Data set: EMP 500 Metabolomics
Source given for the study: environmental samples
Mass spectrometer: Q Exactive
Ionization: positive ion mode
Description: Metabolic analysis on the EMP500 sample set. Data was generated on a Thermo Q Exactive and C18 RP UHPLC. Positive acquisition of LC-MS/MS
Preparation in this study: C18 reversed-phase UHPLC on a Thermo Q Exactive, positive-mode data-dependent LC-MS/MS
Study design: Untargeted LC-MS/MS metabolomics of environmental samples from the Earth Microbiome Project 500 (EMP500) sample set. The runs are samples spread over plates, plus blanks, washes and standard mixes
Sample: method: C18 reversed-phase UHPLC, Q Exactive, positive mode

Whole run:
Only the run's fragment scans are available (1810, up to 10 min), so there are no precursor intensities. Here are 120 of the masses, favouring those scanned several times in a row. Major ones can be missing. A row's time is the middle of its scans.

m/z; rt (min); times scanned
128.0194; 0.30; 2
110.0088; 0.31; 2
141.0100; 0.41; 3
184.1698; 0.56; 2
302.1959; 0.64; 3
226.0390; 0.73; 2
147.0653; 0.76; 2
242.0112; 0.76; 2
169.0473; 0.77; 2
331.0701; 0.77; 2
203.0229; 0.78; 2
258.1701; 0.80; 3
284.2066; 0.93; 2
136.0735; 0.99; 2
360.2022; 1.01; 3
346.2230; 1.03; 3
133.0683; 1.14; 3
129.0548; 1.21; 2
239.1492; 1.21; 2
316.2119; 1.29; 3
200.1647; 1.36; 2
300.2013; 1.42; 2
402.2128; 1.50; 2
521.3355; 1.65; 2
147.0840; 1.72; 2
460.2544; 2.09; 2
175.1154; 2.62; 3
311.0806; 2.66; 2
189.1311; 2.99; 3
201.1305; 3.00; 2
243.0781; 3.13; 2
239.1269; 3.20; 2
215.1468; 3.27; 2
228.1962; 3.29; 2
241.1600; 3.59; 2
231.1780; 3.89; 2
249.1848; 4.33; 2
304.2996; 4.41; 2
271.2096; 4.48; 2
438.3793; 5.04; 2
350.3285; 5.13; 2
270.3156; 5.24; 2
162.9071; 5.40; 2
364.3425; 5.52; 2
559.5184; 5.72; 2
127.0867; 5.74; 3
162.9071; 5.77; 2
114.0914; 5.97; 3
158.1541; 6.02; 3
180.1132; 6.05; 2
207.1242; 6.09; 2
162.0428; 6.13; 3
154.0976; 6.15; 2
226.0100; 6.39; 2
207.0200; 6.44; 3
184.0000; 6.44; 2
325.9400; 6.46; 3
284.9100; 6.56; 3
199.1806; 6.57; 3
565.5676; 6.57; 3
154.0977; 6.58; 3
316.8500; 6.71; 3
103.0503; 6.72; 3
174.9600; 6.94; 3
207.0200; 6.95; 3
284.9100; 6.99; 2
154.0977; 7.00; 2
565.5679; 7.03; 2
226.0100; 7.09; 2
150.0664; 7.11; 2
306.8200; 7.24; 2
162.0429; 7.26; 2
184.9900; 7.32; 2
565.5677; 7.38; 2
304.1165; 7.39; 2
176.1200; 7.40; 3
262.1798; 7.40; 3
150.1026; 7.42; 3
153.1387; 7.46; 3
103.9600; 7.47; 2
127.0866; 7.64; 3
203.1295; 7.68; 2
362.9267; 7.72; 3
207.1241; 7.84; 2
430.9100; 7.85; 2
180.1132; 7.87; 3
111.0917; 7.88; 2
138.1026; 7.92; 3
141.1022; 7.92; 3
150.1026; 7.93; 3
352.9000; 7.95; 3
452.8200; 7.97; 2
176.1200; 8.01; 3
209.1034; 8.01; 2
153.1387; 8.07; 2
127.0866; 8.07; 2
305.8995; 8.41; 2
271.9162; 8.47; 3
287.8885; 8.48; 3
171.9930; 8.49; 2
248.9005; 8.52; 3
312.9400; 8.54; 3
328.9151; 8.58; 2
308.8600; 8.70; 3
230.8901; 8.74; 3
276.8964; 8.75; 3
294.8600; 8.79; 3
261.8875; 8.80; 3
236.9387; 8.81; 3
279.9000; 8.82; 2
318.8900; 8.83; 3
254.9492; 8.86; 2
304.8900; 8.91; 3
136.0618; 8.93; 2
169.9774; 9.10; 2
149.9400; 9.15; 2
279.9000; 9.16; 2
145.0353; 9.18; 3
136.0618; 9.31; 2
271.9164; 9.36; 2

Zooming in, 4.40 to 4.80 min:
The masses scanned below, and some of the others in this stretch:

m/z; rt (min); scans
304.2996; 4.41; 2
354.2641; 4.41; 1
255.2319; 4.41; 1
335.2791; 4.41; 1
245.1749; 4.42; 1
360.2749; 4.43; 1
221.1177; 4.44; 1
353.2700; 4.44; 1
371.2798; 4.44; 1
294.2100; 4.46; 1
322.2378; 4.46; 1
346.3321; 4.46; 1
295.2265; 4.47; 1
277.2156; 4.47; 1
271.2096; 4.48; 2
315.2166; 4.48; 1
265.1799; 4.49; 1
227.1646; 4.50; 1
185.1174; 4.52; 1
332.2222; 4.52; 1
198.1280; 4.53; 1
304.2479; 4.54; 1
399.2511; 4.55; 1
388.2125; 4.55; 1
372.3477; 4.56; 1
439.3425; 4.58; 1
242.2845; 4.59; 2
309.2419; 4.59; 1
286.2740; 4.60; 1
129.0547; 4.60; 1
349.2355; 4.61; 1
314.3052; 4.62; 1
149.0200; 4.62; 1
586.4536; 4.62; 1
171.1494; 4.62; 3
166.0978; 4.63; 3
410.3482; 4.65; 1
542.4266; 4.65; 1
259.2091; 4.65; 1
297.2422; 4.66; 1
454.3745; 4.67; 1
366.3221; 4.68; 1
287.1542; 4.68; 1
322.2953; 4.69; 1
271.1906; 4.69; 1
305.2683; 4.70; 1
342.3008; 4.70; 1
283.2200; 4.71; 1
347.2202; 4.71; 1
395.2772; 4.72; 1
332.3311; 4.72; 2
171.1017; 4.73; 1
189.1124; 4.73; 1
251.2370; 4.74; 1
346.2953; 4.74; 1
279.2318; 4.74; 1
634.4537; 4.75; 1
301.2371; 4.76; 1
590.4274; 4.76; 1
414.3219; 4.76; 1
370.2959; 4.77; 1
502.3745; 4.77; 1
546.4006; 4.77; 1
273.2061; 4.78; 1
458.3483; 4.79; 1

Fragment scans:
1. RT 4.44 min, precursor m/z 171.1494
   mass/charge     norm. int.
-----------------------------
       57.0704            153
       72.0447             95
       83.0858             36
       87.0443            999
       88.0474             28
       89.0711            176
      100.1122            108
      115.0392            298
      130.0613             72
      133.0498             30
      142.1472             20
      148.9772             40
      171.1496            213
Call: Likely formula C9H18N2O ([M+H]+, ion C9H19N2O+). Much of the strong signal is not assigned to this ion.

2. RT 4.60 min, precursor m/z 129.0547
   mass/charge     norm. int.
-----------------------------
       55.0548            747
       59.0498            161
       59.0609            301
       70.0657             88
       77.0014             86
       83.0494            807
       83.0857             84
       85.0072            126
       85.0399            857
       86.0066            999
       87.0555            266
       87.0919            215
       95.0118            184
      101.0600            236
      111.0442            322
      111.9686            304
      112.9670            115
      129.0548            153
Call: The ion is C6H9O3+. A better scan would help confirm this. Much of the strong signal is not assigned to this ion.

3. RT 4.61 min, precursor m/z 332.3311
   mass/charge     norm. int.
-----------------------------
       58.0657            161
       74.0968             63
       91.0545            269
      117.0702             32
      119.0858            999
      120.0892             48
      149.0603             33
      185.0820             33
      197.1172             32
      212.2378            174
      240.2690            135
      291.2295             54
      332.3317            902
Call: Tentative composition C23H42N+.
Fragment ions: 58.0657 C3H8N+ | 74.0968 C4H12N+ | 91.0545 C7H7+ | 119.0858 C9H11+ | 212.2378 C14H30N+ | 240.2690 C16H34N+ | 332.3317 precursor
Ranked candidates for C23H42N [M]+: dodecyl-[(4-ethylphenyl)methyl]-dimethylazanium, CCCCCCCCCCCC[N+](C)(C)Cc1ccc(CC)cc1, p=27% | Benzyl-dimethyl-tetradecylammonium, CCCCCCCCCCCCCC[N+](C)(C)Cc1ccccc1, p=8% | dodecyl-dimethyl-(1-phenylpropan-2-yl)azanium, CCCCCCCCCCCC[N+](C)(C)C(C)Cc1ccccc1, p=6% | something else, p=59%

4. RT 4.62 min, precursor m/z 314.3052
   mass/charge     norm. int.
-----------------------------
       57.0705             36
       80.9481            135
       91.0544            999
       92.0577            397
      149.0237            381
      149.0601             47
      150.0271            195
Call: The ion is C19H40NO2+. A better scan would help confirm this. Much of the strong signal is not assigned to this ion.

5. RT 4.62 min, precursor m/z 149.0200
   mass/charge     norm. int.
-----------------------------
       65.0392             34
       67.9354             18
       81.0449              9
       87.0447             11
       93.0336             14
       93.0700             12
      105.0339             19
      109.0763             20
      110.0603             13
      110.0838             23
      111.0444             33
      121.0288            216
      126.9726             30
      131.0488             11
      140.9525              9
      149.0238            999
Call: Low-mass fragments fit 65.0392 C5H5+.

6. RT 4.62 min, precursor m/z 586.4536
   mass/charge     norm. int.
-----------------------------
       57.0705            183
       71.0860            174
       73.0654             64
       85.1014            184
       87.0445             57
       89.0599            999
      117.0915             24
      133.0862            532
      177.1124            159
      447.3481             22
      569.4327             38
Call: [M+NH4]+ of C29H60O10; a weak lead is CCCCCCCCCCCOCCOCCOCCOCCOCCOCCOCCOCCOCCO or something close to it. Class: Organooxygen compounds.
Fragment ions: 57.0705 C4H9+ | 71.0860 C5H11+ | 73.0654 C4H9O+ | 85.1014 C6H13+ | 87.0445 C4H7O2+ | 89.0599 C4H9O2+ | 133.0862 C6H13O3+ | 177.1124 C8H17O4+

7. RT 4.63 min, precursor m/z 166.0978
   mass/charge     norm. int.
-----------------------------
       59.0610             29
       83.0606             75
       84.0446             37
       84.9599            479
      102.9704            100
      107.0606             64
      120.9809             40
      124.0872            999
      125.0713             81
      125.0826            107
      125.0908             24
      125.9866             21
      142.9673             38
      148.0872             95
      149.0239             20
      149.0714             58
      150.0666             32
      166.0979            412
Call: Tentative composition C8H12N3O+.
Fragment ions: 83.0606 C4H7N2+ | 107.0606 C6H7N2+ | 124.0872 C6H10N3+ | 125.0713 C6H9N2O+ | 148.0872 C8H10N3+ | 149.0714 C8H9N2O+ | 166.0979 precursor
Ranked candidates for C8H11N3O [M+H]+: N-(4,6-dimethylpyrimidin-2-yl)acetamide, CC(=O)Nc1nc(C)cc(C)n1, p=4% | 1-(4,6-dimethyl-1,3,5-triazin-2-yl)propan-2-one, CC(=O)Cc1nc(C)nc(C)n1, p=3% | N-(2,6-dimethylpyrimidin-4-yl)acetamide, CC(=O)Nc1cc(C)nc(C)n1 (in silico), p=3% | something else, p=90%

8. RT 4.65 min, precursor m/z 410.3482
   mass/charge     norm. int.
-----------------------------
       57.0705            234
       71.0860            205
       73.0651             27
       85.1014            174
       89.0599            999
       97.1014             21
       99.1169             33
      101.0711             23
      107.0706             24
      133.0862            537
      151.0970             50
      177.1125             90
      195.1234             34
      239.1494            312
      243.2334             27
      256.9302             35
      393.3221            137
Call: [M+NH4]+ of C21H44O6; a weak lead is 2-[2-[2-[2-(2-undecoxyethoxy)ethoxy]ethoxy]ethoxy]ethanol, CCCCCCCCCCCOCCOCCOCCOCCOCCO or something close to it. Class: Organooxygen compounds.
Fragment ions: 57.0705 C4H9+ | 71.0860 C5H11+ | 85.1014 C6H13+ | 151.0970 C6H15O4+ | 239.1494 C10H23O6+ | 393.3221 C21H45O6+

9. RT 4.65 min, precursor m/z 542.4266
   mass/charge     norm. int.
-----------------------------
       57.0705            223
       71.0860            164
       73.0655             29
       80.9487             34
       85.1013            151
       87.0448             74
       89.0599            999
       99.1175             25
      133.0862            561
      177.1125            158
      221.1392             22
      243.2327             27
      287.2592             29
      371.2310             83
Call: [M+NH4]+ of C27H56O9; a weak lead is CCCCCCCCCCCOCCOCCOCCOCCOCCOCCOCCOCCO or something close to it. Class: Organooxygen compounds.
Fragment ions: 57.0705 C4H9+ | 71.0860 C5H11+ | 85.1013 C6H13+ | 87.0448 C4H7O2+ | 89.0599 C4H9O2+ | 133.0862 C6H13O3+ | 177.1125 C8H17O4+

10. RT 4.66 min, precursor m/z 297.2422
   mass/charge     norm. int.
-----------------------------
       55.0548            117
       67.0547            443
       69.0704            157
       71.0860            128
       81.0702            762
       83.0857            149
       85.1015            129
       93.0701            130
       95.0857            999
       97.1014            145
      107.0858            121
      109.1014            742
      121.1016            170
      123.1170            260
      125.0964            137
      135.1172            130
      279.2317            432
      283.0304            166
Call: A weak lead: FA 18:1;O2, C18H34O4, [M+H-H2O]+.
Fragment ions: 55.0548 C4H7+ | 67.0547 C5H7+ | 69.0704 C5H9+ | 71.0860 C5H11+ | 81.0702 C6H9+ | 83.0857 C6H11+ | 85.1015 C6H13+ | 93.0701 C7H9+ | 95.0857 C7H11+ | 97.1014 C7H13+ | 107.0858 C8H11+ | 109.1014 C8H13+ | 121.1016 C9H13+ | 123.1170 C9H15+ | 125.0964 C8H13O+ | 135.1172 C10H15+ | 279.2317 C18H31O2+

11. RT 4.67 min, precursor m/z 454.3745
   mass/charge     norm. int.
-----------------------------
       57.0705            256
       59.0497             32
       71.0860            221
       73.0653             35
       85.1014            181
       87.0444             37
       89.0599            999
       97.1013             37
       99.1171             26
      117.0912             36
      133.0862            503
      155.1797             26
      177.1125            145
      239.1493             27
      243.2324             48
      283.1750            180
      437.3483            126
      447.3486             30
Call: [M+NH4]+ of C23H48O7; a weak lead is CCCCCCCCCCCOCCOCCOCCOCCOCCOCCO or something close to it. Class: Organooxygen compounds.
Fragment ions: 57.0705 C4H9+ | 71.0860 C5H11+ | 85.1014 C6H13+ | 89.0599 C4H9O2+ | 133.0862 C6H13O3+ | 177.1125 C8H17O4+ | 243.2324 C15H31O2+ | 283.1750 C12H27O7+ | 437.3483 C23H49O7+

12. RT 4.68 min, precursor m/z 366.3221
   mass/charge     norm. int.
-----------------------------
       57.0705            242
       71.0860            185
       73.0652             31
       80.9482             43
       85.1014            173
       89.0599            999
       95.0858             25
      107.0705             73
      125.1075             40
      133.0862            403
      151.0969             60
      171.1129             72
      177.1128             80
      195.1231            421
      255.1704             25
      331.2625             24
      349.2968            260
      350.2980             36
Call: Likely formula C19H40O5 ([M+NH4]+, ion C19H44NO5+). Class: Organooxygen compounds.
Fragment ions: 57.0705 C4H9+ | 71.0860 C5H11+ | 85.1014 C6H13+ | 107.0705 C4H11O3+ | 151.0969 C6H15O4+ | 195.1231 C8H19O5+ | 349.2968 C19H41O5+
Ranked candidates for C19H40O5 [M+NH4]+: 2-[2-[2-(2-undecoxyethoxy)ethoxy]ethoxy]ethanol, CCCCCCCCCCCOCCOCCOCCOCCO, p=49% | something else, p=51%

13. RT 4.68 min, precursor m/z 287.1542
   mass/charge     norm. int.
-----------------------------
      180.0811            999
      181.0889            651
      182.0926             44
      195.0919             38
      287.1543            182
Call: Likely formula C20H18N2 ([M+H]+, ion C20H19N2+).
Fragment ions: 180.0811 C13H10N+ | 181.0889 C13H11N+• | 287.1543 precursor

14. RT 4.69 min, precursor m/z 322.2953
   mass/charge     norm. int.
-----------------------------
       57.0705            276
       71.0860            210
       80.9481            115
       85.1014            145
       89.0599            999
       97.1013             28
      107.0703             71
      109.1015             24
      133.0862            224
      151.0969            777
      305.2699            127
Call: [M+NH4]+ of C17H36O4; probably 2-[2-(2-undecoxyethoxy)ethoxy]ethanol, CCCCCCCCCCCOCCOCCOCCO or a near isomer. Class: Organooxygen compounds.
Fragment ions: 57.0705 C4H9+ | 71.0860 C5H11+ | 85.1014 C6H13+ | 107.0703 C4H11O3+ | 151.0969 C6H15O4+ | 305.2699 C17H37O4+

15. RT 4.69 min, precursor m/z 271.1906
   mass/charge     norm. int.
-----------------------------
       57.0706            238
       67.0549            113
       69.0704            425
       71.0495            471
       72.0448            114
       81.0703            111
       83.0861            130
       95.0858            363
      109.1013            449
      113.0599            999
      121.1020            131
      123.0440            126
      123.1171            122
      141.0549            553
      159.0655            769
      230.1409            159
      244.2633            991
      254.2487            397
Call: Likely formula C15H26O4 ([M+H]+, ion C15H27O4+).
Fragment ions: 57.0706 C4H9+ | 67.0549 C5H7+ | 69.0704 C5H9+ | 71.0495 C4H7O+ | 81.0703 C6H9+ | 83.0861 C6H11+ | 95.0858 C7H11+ | 109.1013 C8H13+ | 113.0599 C6H9O2+ | 121.1020 C9H13+ | 123.0440 C7H7O2+ | 123.1171 C9H15+ | 141.0549 C7H9O3+ | 159.0655 C7H11O4+

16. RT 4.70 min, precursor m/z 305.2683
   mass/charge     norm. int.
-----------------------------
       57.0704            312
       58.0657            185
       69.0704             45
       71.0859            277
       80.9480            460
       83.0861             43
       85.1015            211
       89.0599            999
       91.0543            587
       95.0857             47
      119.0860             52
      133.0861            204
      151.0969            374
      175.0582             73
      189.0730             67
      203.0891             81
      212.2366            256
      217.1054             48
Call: Appears at about the same time as scan 14, and together they fit one molecule, C17H36O4, as [M+NH4]+ there and [M+H]+ here. [M+H]+ of C17H36O4; a weak lead is 2-[2-(2-undecoxyethoxy)ethoxy]ethanol, CCCCCCCCCCCOCCOCCOCCO or something close to it. Class: Organooxygen compounds.
Fragment ions: 57.0704 C4H9+ | 69.0704 C5H9+ | 71.0859 C5H11+ | 83.0861 C6H11+ | 85.1015 C6H13+ | 91.0543 C7H7+ | 95.0857 C7H11+ | 119.0860 C9H11+ | 151.0969 C6H15O4+

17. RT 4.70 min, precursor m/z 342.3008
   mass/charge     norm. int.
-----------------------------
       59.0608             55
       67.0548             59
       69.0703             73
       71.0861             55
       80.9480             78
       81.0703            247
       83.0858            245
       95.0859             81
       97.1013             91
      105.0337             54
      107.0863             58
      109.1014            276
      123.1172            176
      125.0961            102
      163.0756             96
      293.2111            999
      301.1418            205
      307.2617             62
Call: Likely formula C20H36O3 ([M+NH4]+, ion C20H40NO3+).

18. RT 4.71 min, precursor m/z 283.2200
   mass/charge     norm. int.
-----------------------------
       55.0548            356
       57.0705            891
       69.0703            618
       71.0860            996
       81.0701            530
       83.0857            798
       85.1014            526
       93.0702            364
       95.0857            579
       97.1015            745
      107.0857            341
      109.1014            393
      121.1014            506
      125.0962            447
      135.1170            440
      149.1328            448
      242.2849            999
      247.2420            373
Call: Low-mass fragments fit 149.1328 C11H17+, 135.1170 C10H15+, 121.1014 C9H13+, 109.1014 C8H13+, 107.0857 C8H11+, 97.1015 C7H13+, 95.0857 C7H11+, 93.0702 C7H9+, 85.1014 C6H13+, 83.0857 C6H11+, 81.0701 C6H9+, 71.0860 C5H11+, 69.0703 C5H9+, 57.0705 C4H9+, 55.0548 C4H7+.

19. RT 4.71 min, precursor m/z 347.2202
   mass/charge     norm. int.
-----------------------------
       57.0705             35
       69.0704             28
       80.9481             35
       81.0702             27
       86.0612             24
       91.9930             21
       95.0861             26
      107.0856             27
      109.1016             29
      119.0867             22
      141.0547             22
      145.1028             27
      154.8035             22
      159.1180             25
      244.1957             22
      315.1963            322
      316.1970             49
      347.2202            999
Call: Likely formula C21H30O4 ([M+H]+, ion C21H31O4+). A better scan would help confirm this.
Fragment ions: 57.0705 C4H9+ | 69.0704 C5H9+ | 81.0702 C6H9+ | 95.0861 C7H11+ | 107.0856 C8H11+ | 109.1016 C8H13+ | 141.0547 C7H9O3+ | 159.1180 C12H15+ | 315.1963 C20H27O3+ | 347.2202 precursor

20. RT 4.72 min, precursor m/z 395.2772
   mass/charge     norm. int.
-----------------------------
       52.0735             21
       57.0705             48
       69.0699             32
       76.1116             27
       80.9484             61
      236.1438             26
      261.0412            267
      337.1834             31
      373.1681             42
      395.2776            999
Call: Tentative composition C23H39O5+. A better scan would help confirm this.

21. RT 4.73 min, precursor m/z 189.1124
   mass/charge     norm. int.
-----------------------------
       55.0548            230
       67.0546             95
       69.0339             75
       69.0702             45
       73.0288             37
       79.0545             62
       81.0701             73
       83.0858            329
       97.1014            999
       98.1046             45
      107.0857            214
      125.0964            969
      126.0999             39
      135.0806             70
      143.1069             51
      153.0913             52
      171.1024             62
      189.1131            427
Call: [M+H]+, C9H16O4, O=C(O)CCCCCCCC(=O)O, Azelaic acid [level 2]. (Lipids and lipid-like molecules / Fatty Acyls).
Fragment ions: 55.0548 C4H7+ | 67.0546 C5H7+ | 69.0339 C4H5O+ | 69.0702 C5H9+ | 73.0288 C3H5O2+ | 79.0545 C6H7+ | 81.0701 C6H9+ | 83.0858 C6H11+ | 97.1014 C7H13+ | 107.0857 C8H11+ | 125.0964 C8H13O+ | 135.0806 C9H11O+ | 143.1069 C8H15O2+ | 153.0913 C9H13O2+ | 171.1024 C9H15O3+ | 189.1131 precursor

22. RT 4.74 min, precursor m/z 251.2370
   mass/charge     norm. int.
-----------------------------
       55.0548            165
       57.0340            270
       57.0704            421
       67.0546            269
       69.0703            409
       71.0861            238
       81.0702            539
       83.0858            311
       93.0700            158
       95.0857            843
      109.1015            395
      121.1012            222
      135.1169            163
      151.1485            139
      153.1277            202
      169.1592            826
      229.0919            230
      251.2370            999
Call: The ion is C17H31O+. Class: Organooxygen compounds.
Fragment ions: 55.0548 C4H7+ | 57.0340 C3H5O+ | 57.0704 C4H9+ | 67.0546 C5H7+ | 69.0703 C5H9+ | 71.0861 C5H11+ | 81.0702 C6H9+ | 83.0858 C6H11+ | 93.0700 C7H9+ | 95.0857 C7H11+ | 109.1015 C8H13+ | 121.1012 C9H13+ | 135.1169 C10H15+ | 151.1485 C11H19+ | 153.1277 C10H17O+ | 169.1592 C11H21O+ | 251.2370 precursor

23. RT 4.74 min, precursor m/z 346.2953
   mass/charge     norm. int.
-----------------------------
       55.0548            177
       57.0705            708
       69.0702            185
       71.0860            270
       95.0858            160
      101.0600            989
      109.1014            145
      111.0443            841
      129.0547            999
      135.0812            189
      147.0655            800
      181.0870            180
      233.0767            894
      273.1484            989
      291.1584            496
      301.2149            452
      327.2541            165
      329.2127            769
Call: Tentative composition C19H40NO4+. Class: Fatty Acyls.
Fragment ions: 55.0548 C4H7+ | 57.0705 C4H9+ | 69.0702 C5H9+ | 71.0860 C5H11+ | 95.0858 C7H11+ | 101.0600 C5H9O2+ | 109.1014 C8H13+ | 111.0443 C6H7O2+ | 129.0547 C6H9O3+ | 135.0812 C9H11O+ | 147.0655 C6H11O4+
Ranked candidates for C19H36O4 [M+NH4]+: 6-oxo-6-tridecoxyhexanoic acid, CCCCCCCCCCCCCOC(=O)CCCCC(=O)O, p=19% | 6-(11-methyldodecoxy)-6-oxohexanoic acid, CC(C)CCCCCCCCCCOC(=O)CCCCC(=O)O, p=6% | something else, p=75%

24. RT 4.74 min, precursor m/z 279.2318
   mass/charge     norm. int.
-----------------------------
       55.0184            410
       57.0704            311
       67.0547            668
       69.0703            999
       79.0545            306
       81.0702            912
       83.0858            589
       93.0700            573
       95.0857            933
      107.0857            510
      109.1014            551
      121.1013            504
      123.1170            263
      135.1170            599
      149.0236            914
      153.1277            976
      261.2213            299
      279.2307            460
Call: The ion is C18H31O2+. Class: Fatty Acyls.
Fragment ions: 55.0184 C3H3O+ | 57.0704 C4H9+ | 67.0547 C5H7+ | 69.0703 C5H9+ | 79.0545 C6H7+ | 81.0702 C6H9+ | 83.0858 C6H11+ | 93.0700 C7H9+ | 95.0857 C7H11+ | 107.0857 C8H11+ | 109.1014 C8H13+ | 121.1013 C9H13+ | 123.1170 C9H15+ | 135.1170 C10H15+ | 153.1277 C10H17O+ | 261.2213 C18H29O+ | 279.2307 precursor

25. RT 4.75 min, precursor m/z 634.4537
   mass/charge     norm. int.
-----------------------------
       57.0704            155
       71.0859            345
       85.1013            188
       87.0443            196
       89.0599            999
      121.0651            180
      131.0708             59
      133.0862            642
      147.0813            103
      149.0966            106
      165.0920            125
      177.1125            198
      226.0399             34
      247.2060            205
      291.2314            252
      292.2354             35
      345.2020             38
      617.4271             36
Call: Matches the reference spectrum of Nonoxynol-9. Formula C33H60O10, ion [M+NH4]+, structure CCCCCCCCCc1ccc(OCCOCCOCCOCCOCCOCCOCCOCCOCCO)cc1. Compound class: Benzenoids > Phenol ethers.
Fragment ions: 57.0704 C4H9+ from *CCCC | 71.0859 C5H11+ from *CCCCC | 85.1013 C6H13+ from *CCCCCC | 87.0443 C4H7O2+ | 89.0599 C4H9O2+ from *CCOCCO | 121.0651 C8H9O+ | 131.0708 C6H11O3+ | 133.0862 C6H13O3+ from *CCOCCOCCO | 147.0813 C10H11O+ | 149.0966 C10H13O+ | 165.0920 C10H13O2+ | 177.1125 C8H17O4+ from *CCOCCOCCOCCO | 247.2060 C17H27O+ from *CCOc1ccc(CCCCCCCCC)cc1 | 291.2314 C19H31O2+ from *CCOCCOc1ccc(CCCCCCCCC)cc1 | 617.4271 C33H61O10+

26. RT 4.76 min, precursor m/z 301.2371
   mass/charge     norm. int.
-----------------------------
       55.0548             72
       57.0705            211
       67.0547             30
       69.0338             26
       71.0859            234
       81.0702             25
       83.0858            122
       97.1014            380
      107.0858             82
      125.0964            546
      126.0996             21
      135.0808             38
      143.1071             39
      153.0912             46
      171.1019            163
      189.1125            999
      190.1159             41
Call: Likely formula C17H32O4 ([M+H]+, ion C17H33O4+). Class: Fatty Acyls.
Fragment ions: 55.0548 C4H7+ | 57.0705 C4H9+ | 71.0859 C5H11+ | 83.0858 C6H11+ | 97.1014 C7H13+ | 107.0858 C8H11+ | 125.0964 C8H13O+ | 153.0912 C9H13O2+ | 171.1019 C9H15O3+ | 189.1125 C9H17O4+
Ranked candidates for C17H32O4 [M+H]+: Dibutyl nonanedioate, CCCCOC(=O)CCCCCCCC(=O)OCCCC, p=9% | bis(2-methylpropyl) nonanedioate, CC(C)COC(=O)CCCCCCCC(=O)OCC(C)C, p=4% | something else, p=87%

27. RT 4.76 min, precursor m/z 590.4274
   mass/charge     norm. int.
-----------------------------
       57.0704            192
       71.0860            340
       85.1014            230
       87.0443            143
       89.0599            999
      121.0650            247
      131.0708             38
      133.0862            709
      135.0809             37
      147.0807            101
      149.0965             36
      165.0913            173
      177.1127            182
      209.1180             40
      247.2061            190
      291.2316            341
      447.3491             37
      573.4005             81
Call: [M+NH4]+ of C31H56O9; a weak lead is CCCCCCCCCc1ccc(OCCOCCOCCOCCOCCOCCOCCOCCO)cc1 or something close to it. Class: Phenol ethers.
Fragment ions: 57.0704 C4H9+ | 71.0860 C5H11+ | 85.1014 C6H13+ | 87.0443 C4H7O2+ | 121.0650 C8H9O+ | 147.0807 C10H11O+ | 165.0913 C10H13O2+ | 209.1180 C12H17O3+ | 247.2061 C17H27O+ | 291.2316 C19H31O2+ | 573.4005 C31H57O9+
Ranked candidates for C31H56O9 [M+NH4]+: CCCCCCCCCc1ccc(OCCOCCOCCOCCOCCOCCOCCOCCO)cc1, p=30% | CCCCCCC(C)(C)c1ccc(OCCOCCOCCOCCOCCOCCOCCOCCO)cc1, p=20% | something else, p=50%

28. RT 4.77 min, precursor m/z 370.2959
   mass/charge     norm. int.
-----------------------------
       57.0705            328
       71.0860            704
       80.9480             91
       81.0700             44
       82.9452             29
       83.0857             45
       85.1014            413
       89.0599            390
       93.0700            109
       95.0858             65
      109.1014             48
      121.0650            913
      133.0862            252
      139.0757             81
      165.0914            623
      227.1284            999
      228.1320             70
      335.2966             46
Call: Likely formula C21H36O4 ([M+NH4]+, ion C21H40NO4+). Class: Phenol ethers.
Fragment ions: 57.0705 C4H9+ | 71.0860 C5H11+ | 81.0700 C6H9+ | 83.0857 C6H11+ | 85.1014 C6H13+ | 93.0700 C7H9+ | 95.0858 C7H11+ | 109.1014 C8H13+ | 121.0650 C8H9O+ | 139.0757 C8H11O2+ | 165.0914 C10H13O2+ | 227.1284 C12H19O4+

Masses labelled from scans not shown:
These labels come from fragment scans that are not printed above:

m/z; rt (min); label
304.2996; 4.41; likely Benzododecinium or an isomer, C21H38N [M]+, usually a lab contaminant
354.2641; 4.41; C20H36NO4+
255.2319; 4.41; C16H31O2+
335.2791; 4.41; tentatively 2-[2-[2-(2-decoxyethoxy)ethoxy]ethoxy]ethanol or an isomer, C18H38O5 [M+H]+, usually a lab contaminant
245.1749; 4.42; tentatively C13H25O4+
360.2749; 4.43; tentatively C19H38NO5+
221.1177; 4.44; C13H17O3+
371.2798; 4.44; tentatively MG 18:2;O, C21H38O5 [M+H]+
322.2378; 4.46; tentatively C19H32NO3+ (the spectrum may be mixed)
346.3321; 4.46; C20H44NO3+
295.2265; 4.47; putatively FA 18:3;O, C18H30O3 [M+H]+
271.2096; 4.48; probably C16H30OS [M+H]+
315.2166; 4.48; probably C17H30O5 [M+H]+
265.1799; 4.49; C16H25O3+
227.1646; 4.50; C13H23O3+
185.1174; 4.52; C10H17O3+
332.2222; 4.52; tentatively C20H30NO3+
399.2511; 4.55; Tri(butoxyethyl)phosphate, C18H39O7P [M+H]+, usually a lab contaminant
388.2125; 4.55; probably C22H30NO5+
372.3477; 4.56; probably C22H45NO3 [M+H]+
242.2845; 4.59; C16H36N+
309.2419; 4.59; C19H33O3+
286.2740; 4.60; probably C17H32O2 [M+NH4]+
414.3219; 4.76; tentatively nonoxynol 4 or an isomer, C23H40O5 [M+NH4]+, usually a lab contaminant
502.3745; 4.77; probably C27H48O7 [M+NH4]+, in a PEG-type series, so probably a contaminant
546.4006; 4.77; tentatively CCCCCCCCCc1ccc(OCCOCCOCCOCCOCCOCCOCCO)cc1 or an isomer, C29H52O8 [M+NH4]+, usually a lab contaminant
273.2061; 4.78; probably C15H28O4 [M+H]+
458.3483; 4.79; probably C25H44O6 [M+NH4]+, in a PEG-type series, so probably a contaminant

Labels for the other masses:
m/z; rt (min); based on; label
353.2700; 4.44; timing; probably [M+H-H2O]+ of the molecule that gives 371.2798 (tentatively MG 18:2;O)
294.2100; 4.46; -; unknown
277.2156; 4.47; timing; probably [M+H-H2O]+ of the molecule that gives 295.2265 (putatively FA 18:3;O)
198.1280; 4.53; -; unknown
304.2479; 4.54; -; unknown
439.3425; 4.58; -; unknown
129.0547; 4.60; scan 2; probably C6H9O3+ (the spectrum may be mixed)
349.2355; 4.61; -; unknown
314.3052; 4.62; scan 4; probably C19H40NO2+ (the spectrum may be mixed)
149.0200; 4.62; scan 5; unknown
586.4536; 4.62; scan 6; tentatively CCCCCCCCCCCOCCOCCOCCOCCOCCOCCOCCOCCOCCO or an isomer, C29H60O10 [M+NH4]+, usually a lab contaminant
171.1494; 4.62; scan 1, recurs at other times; probably C9H18N2O [M+H]+ (the spectrum may be mixed) (perhaps background, or a peak's tail)
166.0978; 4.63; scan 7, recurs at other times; tentatively C8H12N3O+ (perhaps background, or a peak's tail)
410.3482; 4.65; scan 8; tentatively 2-[2-[2-[2-(2-undecoxyethoxy)ethoxy]ethoxy]ethoxy]ethanol or an isomer, C21H44O6 [M+NH4]+, usually a lab contaminant
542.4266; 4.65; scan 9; tentatively CCCCCCCCCCCOCCOCCOCCOCCOCCOCCOCCOCCO or an isomer, C27H56O9 [M+NH4]+, usually a lab contaminant
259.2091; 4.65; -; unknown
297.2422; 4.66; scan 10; tentatively FA 18:1;O2, C18H34O4 [M+H-H2O]+
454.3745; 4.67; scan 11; tentatively CCCCCCCCCCCOCCOCCOCCOCCOCCOCCO or an isomer, C23H48O7 [M+NH4]+, usually a lab contaminant
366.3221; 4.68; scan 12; probably C19H40O5 [M+NH4]+
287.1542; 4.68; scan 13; probably C20H18N2 [M+H]+
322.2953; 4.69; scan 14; likely 2-[2-(2-undecoxyethoxy)ethoxy]ethanol or an isomer, C17H36O4 [M+NH4]+, usually a lab contaminant
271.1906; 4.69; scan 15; probably C15H26O4 [M+H]+
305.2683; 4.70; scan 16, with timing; probably [M+H]+ of the molecule that gives 322.2953 (likely 2-[2-(2-undecoxyethoxy)ethoxy]ethanol or an isomer), usually a lab contaminant
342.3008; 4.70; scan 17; probably C20H36O3 [M+NH4]+
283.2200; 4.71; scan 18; unknown
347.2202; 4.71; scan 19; probably C21H30O4 [M+H]+
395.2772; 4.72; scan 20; tentatively C23H39O5+
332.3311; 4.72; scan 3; tentatively C23H42N+
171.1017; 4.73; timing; probably [M+H-H2O]+ of the molecule that gives 189.1124 (putatively Azelaic acid)
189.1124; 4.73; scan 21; putatively Azelaic acid, C9H16O4 [M+H]+
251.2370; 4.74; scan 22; C17H31O+
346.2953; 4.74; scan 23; tentatively C19H40NO4+
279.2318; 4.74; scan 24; C18H31O2+
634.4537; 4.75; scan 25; putatively Nonoxynol-9, C33H60O10 [M+NH4]+, usually a lab contaminant
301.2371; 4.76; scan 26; probably C17H32O4 [M+H]+
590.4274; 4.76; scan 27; tentatively CCCCCCCCCc1ccc(OCCOCCOCCOCCOCCOCCOCCOCCO)cc1 or an isomer, C31H56O9 [M+NH4]+, usually a lab contaminant
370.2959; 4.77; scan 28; probably C21H36O4 [M+NH4]+, in a PEG-type series, so probably a contaminant

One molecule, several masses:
- At 4.44 min, 2 masses probably come from one molecule, tentatively MG 18:2;O (C21H38O5): 371.2798 [M+H]+ and 353.2700 [M+H-H2O]+.
- At 4.47 min, 2 masses probably come from one molecule, putatively FA 18:3;O (C18H30O3): 295.2265 [M+H]+ and 277.2156 [M+H-H2O]+.
- At 4.69 min, 2 masses probably come from one molecule, likely 2-[2-(2-undecoxyethoxy)ethoxy]ethanol or an isomer (C17H36O4), usually a lab contaminant: 322.2953 [M+NH4]+ and 305.2683 [M+H]+.
- At 4.73 min, 2 masses probably come from one molecule, putatively Azelaic acid (C9H16O4): 189.1124 [M+H]+ and 171.1017 [M+H-H2O]+.